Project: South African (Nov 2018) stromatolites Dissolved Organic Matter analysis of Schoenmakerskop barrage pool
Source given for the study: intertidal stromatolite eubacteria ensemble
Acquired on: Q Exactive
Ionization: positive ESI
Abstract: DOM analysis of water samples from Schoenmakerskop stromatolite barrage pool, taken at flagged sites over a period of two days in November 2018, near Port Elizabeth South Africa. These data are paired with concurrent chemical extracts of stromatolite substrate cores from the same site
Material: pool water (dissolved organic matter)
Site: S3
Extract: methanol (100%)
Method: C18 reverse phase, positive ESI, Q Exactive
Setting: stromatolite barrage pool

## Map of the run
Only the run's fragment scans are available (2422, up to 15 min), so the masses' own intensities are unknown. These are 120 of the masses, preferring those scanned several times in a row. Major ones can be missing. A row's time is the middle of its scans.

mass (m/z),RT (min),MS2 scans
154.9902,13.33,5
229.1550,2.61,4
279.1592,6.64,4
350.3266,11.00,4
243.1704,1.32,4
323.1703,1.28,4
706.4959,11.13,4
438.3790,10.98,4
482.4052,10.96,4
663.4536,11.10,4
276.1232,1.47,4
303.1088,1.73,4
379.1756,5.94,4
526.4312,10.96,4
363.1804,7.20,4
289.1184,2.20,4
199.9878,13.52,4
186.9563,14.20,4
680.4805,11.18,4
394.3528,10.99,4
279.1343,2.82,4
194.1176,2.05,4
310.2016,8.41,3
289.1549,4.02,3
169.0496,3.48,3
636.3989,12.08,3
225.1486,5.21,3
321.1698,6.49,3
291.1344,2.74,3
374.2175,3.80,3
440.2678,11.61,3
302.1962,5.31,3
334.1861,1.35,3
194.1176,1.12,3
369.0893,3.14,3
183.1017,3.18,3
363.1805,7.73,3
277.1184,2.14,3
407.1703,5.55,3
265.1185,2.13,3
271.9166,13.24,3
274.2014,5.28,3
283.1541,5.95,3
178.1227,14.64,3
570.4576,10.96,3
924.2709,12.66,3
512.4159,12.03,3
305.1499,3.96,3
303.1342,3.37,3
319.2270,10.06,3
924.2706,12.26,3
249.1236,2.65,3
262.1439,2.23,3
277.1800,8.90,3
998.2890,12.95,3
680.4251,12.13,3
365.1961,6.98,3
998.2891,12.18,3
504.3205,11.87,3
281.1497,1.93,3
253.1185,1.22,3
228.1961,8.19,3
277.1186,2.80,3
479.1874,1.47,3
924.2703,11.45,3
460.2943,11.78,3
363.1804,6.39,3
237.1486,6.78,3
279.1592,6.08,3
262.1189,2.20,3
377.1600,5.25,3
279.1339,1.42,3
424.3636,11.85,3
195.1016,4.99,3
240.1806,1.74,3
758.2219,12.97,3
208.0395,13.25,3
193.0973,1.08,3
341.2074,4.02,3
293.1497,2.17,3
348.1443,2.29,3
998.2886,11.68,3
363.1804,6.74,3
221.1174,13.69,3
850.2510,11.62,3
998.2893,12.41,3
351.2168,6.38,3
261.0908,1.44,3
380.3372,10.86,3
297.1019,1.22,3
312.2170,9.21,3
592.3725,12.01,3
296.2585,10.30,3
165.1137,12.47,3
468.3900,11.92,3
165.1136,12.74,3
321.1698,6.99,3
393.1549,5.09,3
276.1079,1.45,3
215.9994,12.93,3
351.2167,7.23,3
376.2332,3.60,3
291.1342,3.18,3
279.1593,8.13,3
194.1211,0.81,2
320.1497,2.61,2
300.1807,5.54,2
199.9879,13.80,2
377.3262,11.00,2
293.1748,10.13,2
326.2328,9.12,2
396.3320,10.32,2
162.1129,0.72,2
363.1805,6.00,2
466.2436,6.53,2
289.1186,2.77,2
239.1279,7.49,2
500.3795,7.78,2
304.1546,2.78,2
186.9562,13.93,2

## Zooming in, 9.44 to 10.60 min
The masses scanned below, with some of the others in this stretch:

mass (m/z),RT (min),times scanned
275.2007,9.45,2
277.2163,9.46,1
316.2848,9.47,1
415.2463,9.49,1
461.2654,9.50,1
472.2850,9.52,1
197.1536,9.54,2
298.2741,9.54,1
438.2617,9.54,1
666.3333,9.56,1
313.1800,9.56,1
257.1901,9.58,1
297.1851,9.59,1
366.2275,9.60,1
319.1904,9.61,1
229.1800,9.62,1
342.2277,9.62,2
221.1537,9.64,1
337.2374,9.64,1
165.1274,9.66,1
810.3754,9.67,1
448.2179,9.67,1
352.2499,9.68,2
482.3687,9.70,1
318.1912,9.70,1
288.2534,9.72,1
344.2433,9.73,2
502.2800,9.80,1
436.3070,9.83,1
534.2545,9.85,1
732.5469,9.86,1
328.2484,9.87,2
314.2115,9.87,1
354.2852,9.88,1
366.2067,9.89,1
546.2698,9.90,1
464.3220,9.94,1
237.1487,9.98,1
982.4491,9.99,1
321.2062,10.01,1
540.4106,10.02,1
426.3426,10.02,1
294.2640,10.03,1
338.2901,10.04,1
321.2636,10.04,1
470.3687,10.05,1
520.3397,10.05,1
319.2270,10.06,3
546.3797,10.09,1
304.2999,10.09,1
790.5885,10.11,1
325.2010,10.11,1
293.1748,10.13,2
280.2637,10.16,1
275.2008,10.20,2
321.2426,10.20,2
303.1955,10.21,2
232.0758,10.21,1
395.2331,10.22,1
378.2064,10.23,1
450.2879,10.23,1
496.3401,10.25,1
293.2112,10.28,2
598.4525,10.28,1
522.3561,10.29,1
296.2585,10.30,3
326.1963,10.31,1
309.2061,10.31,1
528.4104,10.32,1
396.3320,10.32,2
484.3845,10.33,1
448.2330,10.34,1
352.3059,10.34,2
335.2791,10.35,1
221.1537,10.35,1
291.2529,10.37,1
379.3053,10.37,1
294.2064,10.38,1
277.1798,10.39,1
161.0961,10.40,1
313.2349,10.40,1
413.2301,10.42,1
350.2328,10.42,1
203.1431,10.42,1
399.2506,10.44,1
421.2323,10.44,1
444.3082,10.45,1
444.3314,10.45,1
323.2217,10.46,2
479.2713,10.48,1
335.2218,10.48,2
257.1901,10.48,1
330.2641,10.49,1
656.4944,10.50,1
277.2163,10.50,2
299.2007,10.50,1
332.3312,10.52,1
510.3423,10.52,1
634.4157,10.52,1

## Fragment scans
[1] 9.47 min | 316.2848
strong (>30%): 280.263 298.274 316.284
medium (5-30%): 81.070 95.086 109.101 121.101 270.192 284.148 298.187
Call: Ion formula probably C18H38NO3+.
Annotated peaks:
  316.284 = precursor
  298.274 = C18H36NO2+ (H2O lost)
  280.263 = C18H34NO+ (2 H2O lost)
  109.101 = C8H13+
  95.086 = C7H11+
  81.070 = C6H9+

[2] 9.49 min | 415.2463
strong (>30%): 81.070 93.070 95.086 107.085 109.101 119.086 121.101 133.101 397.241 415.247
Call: Likely bis(2-butoxyethyl) 2-(3-hydroxybutoxy)ethyl phosphate, CCCCOCCOP(=O)(OCCOCCCC)OCCOCCC(C)O or a close isomer (C18H39O8P, [M+H]+). A better scan would help confirm this.
Annotated peaks:
  415.247 = precursor
  133.101 = C10H13+
  119.086 = C9H11+
  109.101 = C8H13+
  107.085 = C8H11+
  95.086 = C7H11+
  93.070 = C7H9+
  81.070 = C6H9+

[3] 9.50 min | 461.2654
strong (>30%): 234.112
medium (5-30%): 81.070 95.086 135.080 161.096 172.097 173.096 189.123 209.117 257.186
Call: Likely formula C25H33NO6 ([M+NH4]+, ion C25H37N2O6+).
Annotated peaks:
  257.186 = C13H25N2O3+
  234.112 = C13H16NO3+
  209.117 = C12H17O3+
  189.123 = C8H17N2O3+
  173.096 = C12H13O+
  172.097 = C8H14NO3+
  161.096 = C11H13O+
  135.080 = C9H11O+
  95.086 = C7H11+
  81.070 = C6H9+
Structure candidates for C25H33NO6 [M+NH4]+, most likely first:
  CC(C)OCC(O)COc1ccc(C(C)(C)c2ccc(OCC3CNC(=O)O3)cc2)cc1 (in silico), p=20%
  other, p=80%

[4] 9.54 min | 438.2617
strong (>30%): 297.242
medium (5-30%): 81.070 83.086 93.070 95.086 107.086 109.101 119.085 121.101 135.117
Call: Lipid: LPE 15:1 (C20H40NO7P, [M+H]+).
Annotated peaks:
  297.242 = C18H33O3+
  135.117 = C10H15+
  119.085 = C9H11+
  109.101 = C8H13+
  107.086 = C8H11+
  95.086 = C7H11+
  93.070 = C7H9+
  83.086 = C6H11+
  81.070 = C6H9+

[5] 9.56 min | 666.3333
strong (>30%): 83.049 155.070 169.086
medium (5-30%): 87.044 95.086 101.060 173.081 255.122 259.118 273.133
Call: Likely formula C30H48O15 ([M+NH4]+, ion C30H52NO15+).
Annotated peaks:
  273.133 = C13H21O6+
  259.118 = C12H19O6+
  255.122 = C13H19O5+
  173.081 = C8H13O4+
  169.086 = C9H13O3+
  155.070 = C8H11O3+
  101.060 = C5H9O2+
  95.086 = C7H11+
  87.044 = C4H7O2+
  83.049 = C5H7O+

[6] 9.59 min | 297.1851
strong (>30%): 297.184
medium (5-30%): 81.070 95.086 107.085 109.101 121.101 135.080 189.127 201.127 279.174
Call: Composition C20H25O2+; not identified further.
Annotated peaks:
  297.184 = precursor
  279.174 = C20H23O+ (H2O lost)
  201.127 = C14H17O+ (C6H8O lost)
  189.127 = C13H17O+
  135.080 = C9H11O+
  109.101 = C8H13+
  107.085 = C8H11+
  95.086 = C7H11+
  81.070 = C6H9+

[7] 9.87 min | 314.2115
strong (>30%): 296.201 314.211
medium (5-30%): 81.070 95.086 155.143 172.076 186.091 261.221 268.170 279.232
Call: Composition C20H28NO2+; not identified further.
Annotated peaks:
  314.211 = precursor
  296.201 = C20H26NO+ (H2O lost)
  268.170 = C18H22NO+ (C2H6O lost)
  186.091 = C12H12NO+
  172.076 = C11H10NO+
  155.143 = C10H19O+
  95.086 = C7H11+
  81.070 = C6H9+

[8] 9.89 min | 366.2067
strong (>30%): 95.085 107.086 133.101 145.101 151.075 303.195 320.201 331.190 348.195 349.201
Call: Ion formula probably C23H28NO3+.
Annotated peaks:
  348.195 = C23H26NO2+ (H2O lost)
  320.201 = C22H26NO+ (CH2O2 lost)
  151.075 = C9H11O2+
  145.101 = C11H13+
  133.101 = C10H13+
  107.086 = C8H11+
  95.085 = C7H11+

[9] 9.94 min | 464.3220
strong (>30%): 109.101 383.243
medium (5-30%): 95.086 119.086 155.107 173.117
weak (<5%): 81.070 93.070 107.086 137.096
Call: Likely formula C23H42O8 ([M+NH4]+, ion C23H46NO8+).
Annotated peaks:
  383.243 = C21H35O6+
  173.117 = C9H17O3+
  155.107 = C9H15O2+
  137.096 = C9H13O+
  119.086 = C9H11+
  109.101 = C8H13+
  95.086 = C7H11+
  81.070 = C6H9+

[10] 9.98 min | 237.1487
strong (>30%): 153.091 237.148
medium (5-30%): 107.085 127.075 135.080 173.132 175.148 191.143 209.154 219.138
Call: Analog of Terrecyclic Acid (C=C1C(=O)CC2C3CCC(C(=O)O)C12CC3(C)C); mass difference -12.0000, -C. So [M+H]+ of C14H20O3. The formula is firmer than the structure.
Annotated peaks:
  237.148 = precursor
  219.138 = C14H19O2+ (H2O lost)
  209.154 = C13H21O2+ (CO lost)
  191.143 = C13H19O+ (CH2O2 lost)
  175.148 = C13H19+ (CH2O3 lost)
  173.132 = C13H17+ (CH2O2 + H2O lost)
  153.091 = C9H13O2+ (C5H8O lost)
  135.080 = C9H11O+
  107.085 = C8H11+

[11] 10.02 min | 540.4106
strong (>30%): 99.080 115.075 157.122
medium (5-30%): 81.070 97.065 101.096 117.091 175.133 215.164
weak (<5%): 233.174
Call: Likely formula C27H54O9 ([M+NH4]+, ion C27H58NO9+).
Annotated peaks:
  215.164 = C12H23O3+
  175.133 = C9H19O3+
  157.122 = C9H17O2+
  117.091 = C6H13O2+
  115.075 = C6H11O2+
  101.096 = C6H13O+
  99.080 = C6H11O+
  97.065 = C6H9O+
  81.070 = C6H9+
Structure candidates for C27H54O9 [M+NH4]+, most likely first:
  C=CCOCC(C)OCC(C)OCC(C)OCC(C)OCC(C)OCC(C)OCC(C)OCC(C)O (in silico), p=20%
  other, p=80%

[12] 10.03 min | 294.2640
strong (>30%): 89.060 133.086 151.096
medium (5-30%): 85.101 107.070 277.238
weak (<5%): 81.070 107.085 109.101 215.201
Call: Likely formula C15H32O4 ([M+NH4]+, ion C15H36NO4+).
Annotated peaks:
  277.238 = C15H33O4+ (NH3 lost)
  151.096 = C6H15O4+
  107.070 = C4H11O3+
  85.101 = C6H13+
Structure candidates for C15H32O4 [M+NH4]+, most likely first:
  2-[2-(2-nonoxyethoxy)ethoxy]ethanol, CCCCCCCCCOCCOCCOCCO, p=45%
  2-[2-[2-(7-methyloctoxy)ethoxy]ethoxy]ethanol, CC(C)CCCCCCOCCOCCOCCO, p=4%
  other, p=51%

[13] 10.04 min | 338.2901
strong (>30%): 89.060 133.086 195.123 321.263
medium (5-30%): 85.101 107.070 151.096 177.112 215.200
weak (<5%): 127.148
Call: Likely formula C17H36O5 ([M+NH4]+, ion C17H40NO5+).
Annotated peaks:
  321.263 = C17H37O5+ (NH3 lost)
  195.123 = C8H19O5+
  151.096 = C6H15O4+
  107.070 = C4H11O3+
  85.101 = C6H13+
Structure candidates for C17H36O5 [M+NH4]+, most likely first:
  2-[2-[2-(2-nonoxyethoxy)ethoxy]ethoxy]ethanol, CCCCCCCCCOCCOCCOCCOCCO, p=34%
  2-[2-[2-[2-(7-methyloctoxy)ethoxy]ethoxy]ethoxy]ethanol, CC(C)CCCCCCOCCOCCOCCOCCO, p=6%
  other, p=60%

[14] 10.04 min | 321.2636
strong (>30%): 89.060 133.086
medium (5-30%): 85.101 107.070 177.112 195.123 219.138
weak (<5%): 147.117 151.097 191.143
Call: Comes out with scan 13, and the two masses fit one molecule, C17H36O5, as [M+NH4]+ there and [M+H]+ here. [M+H]+ of C17H36O5; a weak lead is 2-[2-[2-(2-nonoxyethoxy)ethoxy]ethoxy]ethanol, CCCCCCCCCOCCOCCOCCOCCO or something close to it.
Annotated peaks:
  195.123 = C8H19O5+
  151.097 = C6H15O4+
  107.070 = C4H11O3+
  85.101 = C6H13+
Structure candidates for C17H36O5 [M+H]+, most likely first:
  2-[2-[2-(2-nonoxyethoxy)ethoxy]ethoxy]ethanol, CCCCCCCCCOCCOCCOCCOCCO, p=20%
  other, p=80%

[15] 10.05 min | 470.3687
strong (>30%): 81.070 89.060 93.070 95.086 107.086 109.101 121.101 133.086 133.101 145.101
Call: Composition C23H52NO8+; not identified further.
Annotated peaks:
  145.101 = C11H13+
  133.101 = C10H13+
  133.086 = C6H13O3+
  109.101 = C8H13+
  107.086 = C8H11+
  95.086 = C7H11+
  93.070 = C7H9+
  89.060 = C4H9O2+
  81.070 = C6H9+

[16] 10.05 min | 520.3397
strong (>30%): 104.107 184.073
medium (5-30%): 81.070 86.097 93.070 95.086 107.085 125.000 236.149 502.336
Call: Level 3: LPC 18:2 | C26H50NO7P | [M+H]+.
Annotated peaks:
  184.073 = C5H15NO4P+
  125.000 = C2H6O4P+
  107.085 = C8H11+
  104.107 = C5H14NO+
  95.086 = C7H11+
  93.070 = C7H9+
  86.097 = C5H12N+
  81.070 = C6H9+

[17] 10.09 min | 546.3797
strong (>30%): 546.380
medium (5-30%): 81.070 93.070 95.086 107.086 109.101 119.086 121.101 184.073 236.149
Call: Level 3: LDGTS 22:6 | C32H51NO6 | [M+H]+. The chain is known only by its carbons and double bonds.
Annotated peaks:
  546.380 = precursor
  236.149 = C10H22NO5+
  119.086 = C9H11+
  109.101 = C8H13+
  107.086 = C8H11+
  95.086 = C7H11+
  93.070 = C7H9+
  81.070 = C6H9+

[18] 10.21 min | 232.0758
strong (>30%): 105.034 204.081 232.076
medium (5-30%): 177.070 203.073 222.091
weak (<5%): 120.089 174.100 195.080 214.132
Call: Ion formula probably C16H10NO+. Another ion of the same compound would help confirm this.
Annotated peaks:
  232.076 = precursor
  204.081 = C15H10N+ (CO lost)
  203.073 = C15H9N+•
  177.070 = C14H9+ (C2HNO lost)
  105.034 = C7H5O+

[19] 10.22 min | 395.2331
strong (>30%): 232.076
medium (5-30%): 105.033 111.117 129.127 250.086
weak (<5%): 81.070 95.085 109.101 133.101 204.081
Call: Composition C24H31N2O3+; not identified further. Much of the strong signal is not assigned to this ion.

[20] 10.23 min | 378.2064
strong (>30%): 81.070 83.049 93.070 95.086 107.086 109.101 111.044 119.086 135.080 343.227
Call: Ion formula probably C24H28NO3+. Another ion of the same compound would help confirm this.
Annotated peaks:
  135.080 = C9H11O+
  119.086 = C9H11+
  111.044 = C6H7O2+
  109.101 = C8H13+
  107.086 = C8H11+
  95.086 = C7H11+
  93.070 = C7H9+
  83.049 = C5H7O+
  81.070 = C6H9+

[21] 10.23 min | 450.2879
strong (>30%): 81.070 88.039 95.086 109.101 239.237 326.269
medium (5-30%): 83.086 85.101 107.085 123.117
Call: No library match. Tentative formulas, best first: C22H44NO6S+, score 0.63. Under C22H44NO6S+: fragments: 326.269 C19H36NO3+, 239.237 C16H31O+, 123.117 C9H15+, 109.101 C8H13+, 107.085 C8H11+, 95.086 C7H11+, 88.039 C3H6NO2+, 85.101 C6H13+, 83.086 C6H11+, 81.070 C6H9+.

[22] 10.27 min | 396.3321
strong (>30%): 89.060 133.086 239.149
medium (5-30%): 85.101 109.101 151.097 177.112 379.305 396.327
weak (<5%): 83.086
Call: Likely formula C20H42O6 ([M+NH4]+, ion C20H46NO6+).
Annotated peaks:
  379.305 = C20H43O6+ (NH3 lost)
  239.149 = C10H23O6+
  177.112 = C8H17O4+
  151.097 = C6H15O4+
  133.086 = C6H13O3+
  109.101 = C8H13+
  89.060 = C4H9O2+
  85.101 = C6H13+
  83.086 = C6H11+
Structure candidates for C20H42O6 [M+NH4]+, most likely first:
  2-[2-[2-[2-(2-decoxyethoxy)ethoxy]ethoxy]ethoxy]ethanol, CCCCCCCCCCOCCOCCOCCOCCOCCO, p=52%
  CCCCC(C)CCCCOCCOCCOCCOCCOCCO, p=6%
  CCCCCCC(C)CCOCCOCCOCCOCCOCCO, p=5%
  CC(C)CCCCCCCOCCOCCOCCOCCOCCO, p=4%
  CCCCCC(C)CCCOCCOCCOCCOCCOCCO, p=4%
  other, p=29%

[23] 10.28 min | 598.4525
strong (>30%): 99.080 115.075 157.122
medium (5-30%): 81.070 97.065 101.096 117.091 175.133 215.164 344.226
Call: Likely formula C30H60O10 ([M+NH4]+, ion C30H64NO10+).
Annotated peaks:
  215.164 = C12H23O3+
  175.133 = C9H19O3+
  157.122 = C9H17O2+
  117.091 = C6H13O2+
  115.075 = C6H11O2+
  101.096 = C6H13O+
  99.080 = C6H11O+
  97.065 = C6H9O+
  81.070 = C6H9+
Structure candidates for C30H60O10 [M+NH4]+, most likely first:
  C=CCOCC(C)OCC(C)OCC(C)OCC(C)OCC(C)OCC(C)OCC(C)OCC(C)OCC(C)O (in silico), p=16%
  C=CCOC(C)COC(C)COC(C)COC(C)COC(C)COC(C)COC(C)COC(C)COC(C)CO (in silico), p=4%
  1,5,9,13,17,21,25,29,33,37-decaoxacyclotetracontane, C1COCCCOCCCOCCCOCCCOCCCOCCCOCCCOCCCOCCCOC1, p=3%
  other, p=77%

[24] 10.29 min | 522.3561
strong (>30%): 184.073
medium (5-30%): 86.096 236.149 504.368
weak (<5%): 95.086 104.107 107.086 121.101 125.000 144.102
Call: Composition C26H53NO7P+; not identified further. Class: Glycerophospholipids.
Annotated peaks:
  184.073 = C5H15NO4P+
  125.000 = C2H6O4P+
  86.096 = C5H12N+

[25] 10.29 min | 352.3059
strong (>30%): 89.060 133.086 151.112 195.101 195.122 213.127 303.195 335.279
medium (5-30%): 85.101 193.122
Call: Composition C18H42NO5+; not identified further. A better scan would help confirm this.

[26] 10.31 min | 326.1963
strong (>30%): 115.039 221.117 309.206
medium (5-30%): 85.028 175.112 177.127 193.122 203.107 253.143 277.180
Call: Ion formula probably C17H28NO5+.
Annotated peaks:
  253.143 = C14H21O4+ (C3H7NO lost)
  221.117 = C13H17O3+
  193.122 = C12H17O2+
  177.127 = C12H17O+
  175.112 = C12H15O+
  115.039 = C5H7O3+
  85.028 = C4H5O2+

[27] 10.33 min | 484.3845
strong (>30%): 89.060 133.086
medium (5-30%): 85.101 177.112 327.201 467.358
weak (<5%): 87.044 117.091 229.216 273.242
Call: [M+NH4]+ of C24H50O8; a weak lead is CCCCCCCCCCOCCOCCOCCOCCOCCOCCOCCO or something close to it.
Annotated peaks:
  467.358 = C24H51O8+ (NH3 lost)
  327.201 = C14H31O8+
  229.216 = C14H29O2+
  177.112 = C8H17O4+
  133.086 = C6H13O3+
  89.060 = C4H9O2+
  85.101 = C6H13+

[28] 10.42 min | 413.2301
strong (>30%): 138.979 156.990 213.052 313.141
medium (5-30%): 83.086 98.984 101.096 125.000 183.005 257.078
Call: Likely formula C18H37O8P ([M+H]+, ion C18H38O8P+).
Annotated peaks:
  313.141 = C12H26O7P+
  257.078 = C8H18O7P+
  213.052 = C6H14O6P+
  183.005 = C4H8O6P+
  156.990 = C2H6O6P+
  138.979 = C2H4O5P+
  125.000 = C2H6O4P+
  101.096 = C6H13O+
  98.984 = H4O4P+
  83.086 = C6H11+
Structure candidates for C18H37O8P [M+H]+, most likely first:
  CCCCOCCOP(=O)(OCCOCCCC)OCC(=O)OCCCC (in silico), p=17%
  other, p=83%

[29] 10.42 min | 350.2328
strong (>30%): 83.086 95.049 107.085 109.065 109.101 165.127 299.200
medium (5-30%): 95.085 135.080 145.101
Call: Likely formula C20H28O4 ([M+NH4]+, ion C20H32NO4+).
Annotated peaks:
  165.127 = C11H17O+
  145.101 = C11H13+
  135.080 = C9H11O+
  109.101 = C8H13+
  109.065 = C7H9O+
  107.085 = C8H11+
  95.085 = C7H11+
  95.049 = C6H7O+
  83.086 = C6H11+

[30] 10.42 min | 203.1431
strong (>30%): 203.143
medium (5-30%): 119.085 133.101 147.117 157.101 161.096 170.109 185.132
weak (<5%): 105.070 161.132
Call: Composition C14H19O+; not identified further.
Annotated peaks:
  203.143 = precursor
  185.132 = C14H17+ (H2O lost)
  170.109 = C13H14+•
  161.132 = C12H17+ (C2H2O lost)
  161.096 = C11H13O+ (C3H6 lost)
  157.101 = C12H13+ (C2H6O lost)
  147.117 = C11H15+ (C3H4O lost)
  133.101 = C10H13+ (C4H6O lost)
  119.085 = C9H11+ (C5H8O lost)
  105.070 = C8H9+ (C6H10O lost)

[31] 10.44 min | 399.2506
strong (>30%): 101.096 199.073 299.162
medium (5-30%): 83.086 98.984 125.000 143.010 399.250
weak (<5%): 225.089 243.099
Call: [M+H]+, C18H39O7P, CCCCOCCOP(=O)(OCCOCCCC)OCCOCCCC, Tri(butoxyethyl)phosphate [level 2].
Annotated peaks:
  399.250 = precursor
  299.162 = C12H28O6P+ (*OP(=O)(OCCOCCCC)OCCOCCCC)
  243.099 = C8H20O6P+
  225.089 = C8H18O5P+
  199.073 = C6H16O5P+
  143.010 = C2H8O5P+
  125.000 = C2H6O4P+
  101.096 = C6H13O+ (*CCOCCCC)
  98.984 = H4O4P+
  83.086 = C6H11+

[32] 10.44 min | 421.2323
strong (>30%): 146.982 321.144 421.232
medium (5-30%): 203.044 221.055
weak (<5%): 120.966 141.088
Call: Elutes with scan 31, and together they fit one molecule, C18H39O7P, as [M+H]+ there and [M+Na]+ here. That would make the ion C18H39NaO7P+.
Annotated peaks:
  421.232 = precursor
  321.144 = C12H27NaO6P+
  221.055 = C6H15NaO5P+
  203.044 = C6H13NaO4P+
  146.982 = C2H5NaO4P+
  141.088 = C6H14NaO2+
Structure candidates for C18H39O7P [M+Na]+, most likely first:
  Tri(butoxyethyl)phosphate, CCCCOCCOP(=O)(OCCOCCCC)OCCOCCCC, p=17%
  other, p=83%

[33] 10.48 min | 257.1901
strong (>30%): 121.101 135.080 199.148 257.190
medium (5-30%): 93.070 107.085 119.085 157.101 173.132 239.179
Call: Composition C18H25O+; not identified further. Class: Prenol lipids.
Annotated peaks:
  257.190 = precursor
  239.179 = C18H23+ (H2O lost)
  199.148 = C15H19+ (C3H6O lost)
  173.132 = C13H17+ (C5H8O lost)
  157.101 = C12H13+
  135.080 = C9H11O+
  119.085 = C9H11+
  107.085 = C8H11+
  93.070 = C7H9+

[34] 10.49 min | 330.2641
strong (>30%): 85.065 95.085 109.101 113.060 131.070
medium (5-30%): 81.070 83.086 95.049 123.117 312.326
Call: Composition C18H36NO4+; not identified further.
Annotated peaks:
  131.070 = C6H11O3+
  123.117 = C9H15+
  113.060 = C6H9O2+
  109.101 = C8H13+
  95.085 = C7H11+
  95.049 = C6H7O+
  85.065 = C5H9O+
  83.086 = C6H11+
  81.070 = C6H9+

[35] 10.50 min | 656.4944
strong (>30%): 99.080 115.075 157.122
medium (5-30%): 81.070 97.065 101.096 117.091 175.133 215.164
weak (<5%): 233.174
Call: Likely formula C33H66O11 ([M+NH4]+, ion C33H70NO11+).
Annotated peaks:
  233.174 = C12H25O4+
  215.164 = C12H23O3+
  175.133 = C9H19O3+
  157.122 = C9H17O2+
  117.091 = C6H13O2+
  115.075 = C6H11O2+
  101.096 = C6H13O+
  99.080 = C6H11O+
  97.065 = C6H9O+
  81.070 = C6H9+
Structure candidates for C33H66O11 [M+NH4]+, most likely first:
  C=CCOCC(C)OCC(C)OCC(C)OCC(C)OCC(C)OCC(C)OCC(C)OCC(C)OCC(C)OCC(C)O (in silico), p=15%
  C=CCOC(C)COC(C)COC(C)COC(C)COC(C)COC(C)COC(C)COC(C)COC(C)COC(C)CO (in silico), p=5%
  other, p=80%

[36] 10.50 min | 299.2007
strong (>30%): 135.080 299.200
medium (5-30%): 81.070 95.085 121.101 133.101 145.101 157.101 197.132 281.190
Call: Composition C20H27O2+; not identified further.
Annotated peaks:
  299.200 = precursor
  281.190 = C20H25O+ (H2O lost)
  197.132 = C15H17+
  157.101 = C12H13+
  145.101 = C11H13+
  135.080 = C9H11O+
  133.101 = C10H13+
  95.085 = C7H11+
  81.070 = C6H9+

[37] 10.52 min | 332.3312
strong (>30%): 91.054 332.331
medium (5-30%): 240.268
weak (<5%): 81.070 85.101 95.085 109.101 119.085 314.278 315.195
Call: Composition C23H42N+; not identified further.
Annotated peaks:
  332.331 = precursor
  240.268 = C16H34N+ (C7H8 lost)
  95.085 = C7H11+
  91.054 = C7H7+

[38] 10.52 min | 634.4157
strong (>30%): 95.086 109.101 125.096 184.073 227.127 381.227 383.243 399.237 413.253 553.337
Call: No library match. No formula scored well. Fragments with one fitting formula: 125.096 C8H13O+, 109.101 C8H13+, 95.086 C7H11+.

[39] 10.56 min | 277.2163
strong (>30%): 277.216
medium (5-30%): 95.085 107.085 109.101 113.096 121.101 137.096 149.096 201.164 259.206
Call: Composition C18H29O2+; not identified further.
Annotated peaks:
  277.216 = precursor
  259.206 = C18H27O+ (H2O lost)
  201.164 = C15H21+ (C3H8O2 lost)
  149.096 = C10H13O+
  137.096 = C9H13O+
  113.096 = C7H13O+
  109.101 = C8H13+
  107.085 = C8H11+
  95.085 = C7H11+

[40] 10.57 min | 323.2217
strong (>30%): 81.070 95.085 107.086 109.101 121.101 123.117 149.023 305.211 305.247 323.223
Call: Composition C19H31O4+; not identified further.
Annotated peaks:
  323.223 = precursor
  305.211 = C19H29O3+ (H2O lost)
  149.023 = C8H5O3+
  123.117 = C9H15+
  109.101 = C8H13+
  107.086 = C8H11+
  95.085 = C7H11+
  81.070 = C6H9+

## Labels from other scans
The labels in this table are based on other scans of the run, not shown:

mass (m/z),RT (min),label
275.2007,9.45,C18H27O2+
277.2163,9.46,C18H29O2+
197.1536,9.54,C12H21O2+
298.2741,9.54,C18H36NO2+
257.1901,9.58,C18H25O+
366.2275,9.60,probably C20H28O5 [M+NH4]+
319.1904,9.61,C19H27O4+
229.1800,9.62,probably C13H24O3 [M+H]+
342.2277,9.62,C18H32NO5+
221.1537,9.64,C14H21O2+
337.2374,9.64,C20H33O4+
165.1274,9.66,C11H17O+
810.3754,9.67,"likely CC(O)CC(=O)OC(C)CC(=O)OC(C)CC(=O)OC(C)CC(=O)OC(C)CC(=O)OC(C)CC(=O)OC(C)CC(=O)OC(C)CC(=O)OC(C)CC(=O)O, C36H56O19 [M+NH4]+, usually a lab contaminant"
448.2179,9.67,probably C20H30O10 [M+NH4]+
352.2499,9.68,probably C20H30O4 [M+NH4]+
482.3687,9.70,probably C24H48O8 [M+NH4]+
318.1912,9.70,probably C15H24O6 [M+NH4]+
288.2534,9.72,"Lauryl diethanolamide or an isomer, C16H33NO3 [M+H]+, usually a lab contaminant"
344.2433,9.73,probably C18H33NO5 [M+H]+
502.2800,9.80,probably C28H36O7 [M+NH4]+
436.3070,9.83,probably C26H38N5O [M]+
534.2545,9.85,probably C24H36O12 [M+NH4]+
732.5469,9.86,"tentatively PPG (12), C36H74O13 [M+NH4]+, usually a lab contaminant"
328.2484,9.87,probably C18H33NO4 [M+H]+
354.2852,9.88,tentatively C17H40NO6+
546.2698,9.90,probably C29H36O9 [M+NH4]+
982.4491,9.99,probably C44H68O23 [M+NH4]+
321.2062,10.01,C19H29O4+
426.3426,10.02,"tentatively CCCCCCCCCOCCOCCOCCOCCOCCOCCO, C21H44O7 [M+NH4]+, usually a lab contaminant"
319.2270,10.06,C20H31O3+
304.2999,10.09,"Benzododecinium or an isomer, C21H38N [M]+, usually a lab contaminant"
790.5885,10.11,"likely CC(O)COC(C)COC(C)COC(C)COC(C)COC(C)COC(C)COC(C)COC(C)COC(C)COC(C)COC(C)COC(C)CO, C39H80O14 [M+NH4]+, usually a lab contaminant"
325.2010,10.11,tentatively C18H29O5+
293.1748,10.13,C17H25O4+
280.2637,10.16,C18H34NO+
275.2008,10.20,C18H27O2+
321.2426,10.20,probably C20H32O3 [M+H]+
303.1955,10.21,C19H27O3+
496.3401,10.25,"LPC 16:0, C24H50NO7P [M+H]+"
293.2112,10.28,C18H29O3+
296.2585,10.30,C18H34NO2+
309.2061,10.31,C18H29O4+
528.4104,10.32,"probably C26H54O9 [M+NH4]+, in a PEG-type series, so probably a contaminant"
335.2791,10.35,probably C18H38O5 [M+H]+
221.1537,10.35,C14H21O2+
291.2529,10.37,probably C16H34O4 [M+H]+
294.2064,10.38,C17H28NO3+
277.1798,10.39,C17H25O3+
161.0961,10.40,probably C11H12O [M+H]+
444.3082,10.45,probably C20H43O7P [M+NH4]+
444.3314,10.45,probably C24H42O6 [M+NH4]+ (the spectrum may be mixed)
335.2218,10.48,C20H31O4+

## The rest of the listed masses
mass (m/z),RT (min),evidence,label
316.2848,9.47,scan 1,tentatively C18H38NO3+
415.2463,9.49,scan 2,"likely bis(2-butoxyethyl) 2-(3-hydroxybutoxy)ethyl phosphate or an isomer, C18H39O8P [M+H]+, usually a lab contaminant"
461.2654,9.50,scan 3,probably C25H33NO6 [M+NH4]+
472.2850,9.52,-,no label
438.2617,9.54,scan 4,"LPE 15:1, C20H40NO7P [M+H]+"
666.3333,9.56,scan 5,probably C30H48O15 [M+NH4]+
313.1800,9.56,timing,probably [M+H-2H2O]+ of the molecule that gives 366.2275 (C20H28O5)
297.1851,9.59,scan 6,C20H25O2+
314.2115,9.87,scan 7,C20H28NO2+
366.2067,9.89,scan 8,tentatively C23H28NO3+
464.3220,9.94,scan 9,probably C23H42O8 [M+NH4]+
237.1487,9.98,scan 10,probably C14H20O3 [M+H]+
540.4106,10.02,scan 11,probably C27H54O9 [M+NH4]+
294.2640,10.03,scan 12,"probably C15H32O4 [M+NH4]+, in a PEG-type series, so probably a contaminant"
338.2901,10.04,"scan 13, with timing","probably [M+NH4]+ of the molecule that gives 321.2636 (C17H36O5), usually a lab contaminant"
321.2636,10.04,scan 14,"tentatively 2-[2-[2-(2-nonoxyethoxy)ethoxy]ethoxy]ethanol or an isomer, C17H36O5 [M+H]+, usually a lab contaminant"
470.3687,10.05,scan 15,"C23H52NO8+, in a PEG-type series, so probably a contaminant"
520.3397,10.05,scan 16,"LPC 18:2, C26H50NO7P [M+H]+"
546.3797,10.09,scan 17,"LDGTS 22:6, C32H51NO6 [M+H]+"
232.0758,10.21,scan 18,tentatively C16H10NO+
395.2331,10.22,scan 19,probably C24H31N2O3+ (the spectrum may be mixed)
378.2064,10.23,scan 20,tentatively C24H28NO3+
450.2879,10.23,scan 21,no label
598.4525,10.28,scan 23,probably C30H60O10 [M+NH4]+
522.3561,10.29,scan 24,C26H53NO7P+
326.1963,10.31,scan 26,tentatively C17H28NO5+
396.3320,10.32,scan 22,"probably C20H42O6 [M+NH4]+, in a PEG-type series, so probably a contaminant"
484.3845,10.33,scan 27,"tentatively CCCCCCCCCCOCCOCCOCCOCCOCCOCCOCCO or an isomer, C24H50O8 [M+NH4]+, usually a lab contaminant"
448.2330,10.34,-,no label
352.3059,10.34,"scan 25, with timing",probably [M+NH4]+ of the molecule that gives 335.2791 (C18H38O5)
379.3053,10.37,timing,"probably [M+H]+ of the molecule that gives 396.3320 (C20H42O6), in a PEG-type series, so probably a contaminant"
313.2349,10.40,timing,probably [M+Na]+ of the molecule that gives 291.2529 (C16H34O4)
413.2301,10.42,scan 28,probably C18H37O8P [M+H]+
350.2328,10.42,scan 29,probably C20H28O4 [M+NH4]+
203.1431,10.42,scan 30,C14H19O+
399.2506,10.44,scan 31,"putatively Tri(butoxyethyl)phosphate, C18H39O7P [M+H]+, usually a lab contaminant"
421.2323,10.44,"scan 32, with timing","probably [M+Na]+ of the molecule that gives 399.2506 (putatively Tri(butoxyethyl)phosphate), usually a lab contaminant"
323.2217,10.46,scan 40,C19H31O4+
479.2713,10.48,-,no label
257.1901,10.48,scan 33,C18H25O+
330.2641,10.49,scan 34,C18H36NO4+
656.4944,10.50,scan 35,probably C33H66O11 [M+NH4]+
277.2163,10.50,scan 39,C18H29O2+
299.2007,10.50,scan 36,C20H27O2+
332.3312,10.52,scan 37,C23H42N+
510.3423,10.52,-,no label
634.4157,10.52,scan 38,no label

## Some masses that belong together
- At 9.60 min, 2 masses probably come from one molecule, C20H28O5: 366.2275 [M+NH4]+ and 313.1800 [M+H-2H2O]+.
- At 10.04 min, 2 masses probably come from one molecule, tentatively 2-[2-[2-(2-nonoxyethoxy)ethoxy]ethoxy]ethanol or an isomer (C17H36O5), usually a lab contaminant: 321.2636 [M+H]+ and 338.2901 [M+NH4]+.
- At 10.32 min, 2 masses probably come from one molecule, C20H42O6, in a PEG-type series, so probably a contaminant: 396.3320 [M+NH4]+ and 379.3053 [M+H]+.
- At 10.35 min, 2 masses probably come from one molecule, C18H38O5: 335.2791 [M+H]+ and 352.3059 [M+NH4]+.
- At 10.37 min, 2 masses probably come from one molecule, C16H34O4: 291.2529 [M+H]+ and 313.2349 [M+Na]+.
- At 10.44 min, 2 masses probably come from one molecule, putatively Tri(butoxyethyl)phosphate (C18H39O7P), usually a lab contaminant: 399.2506 [M+H]+ and 421.2323 [M+Na]+.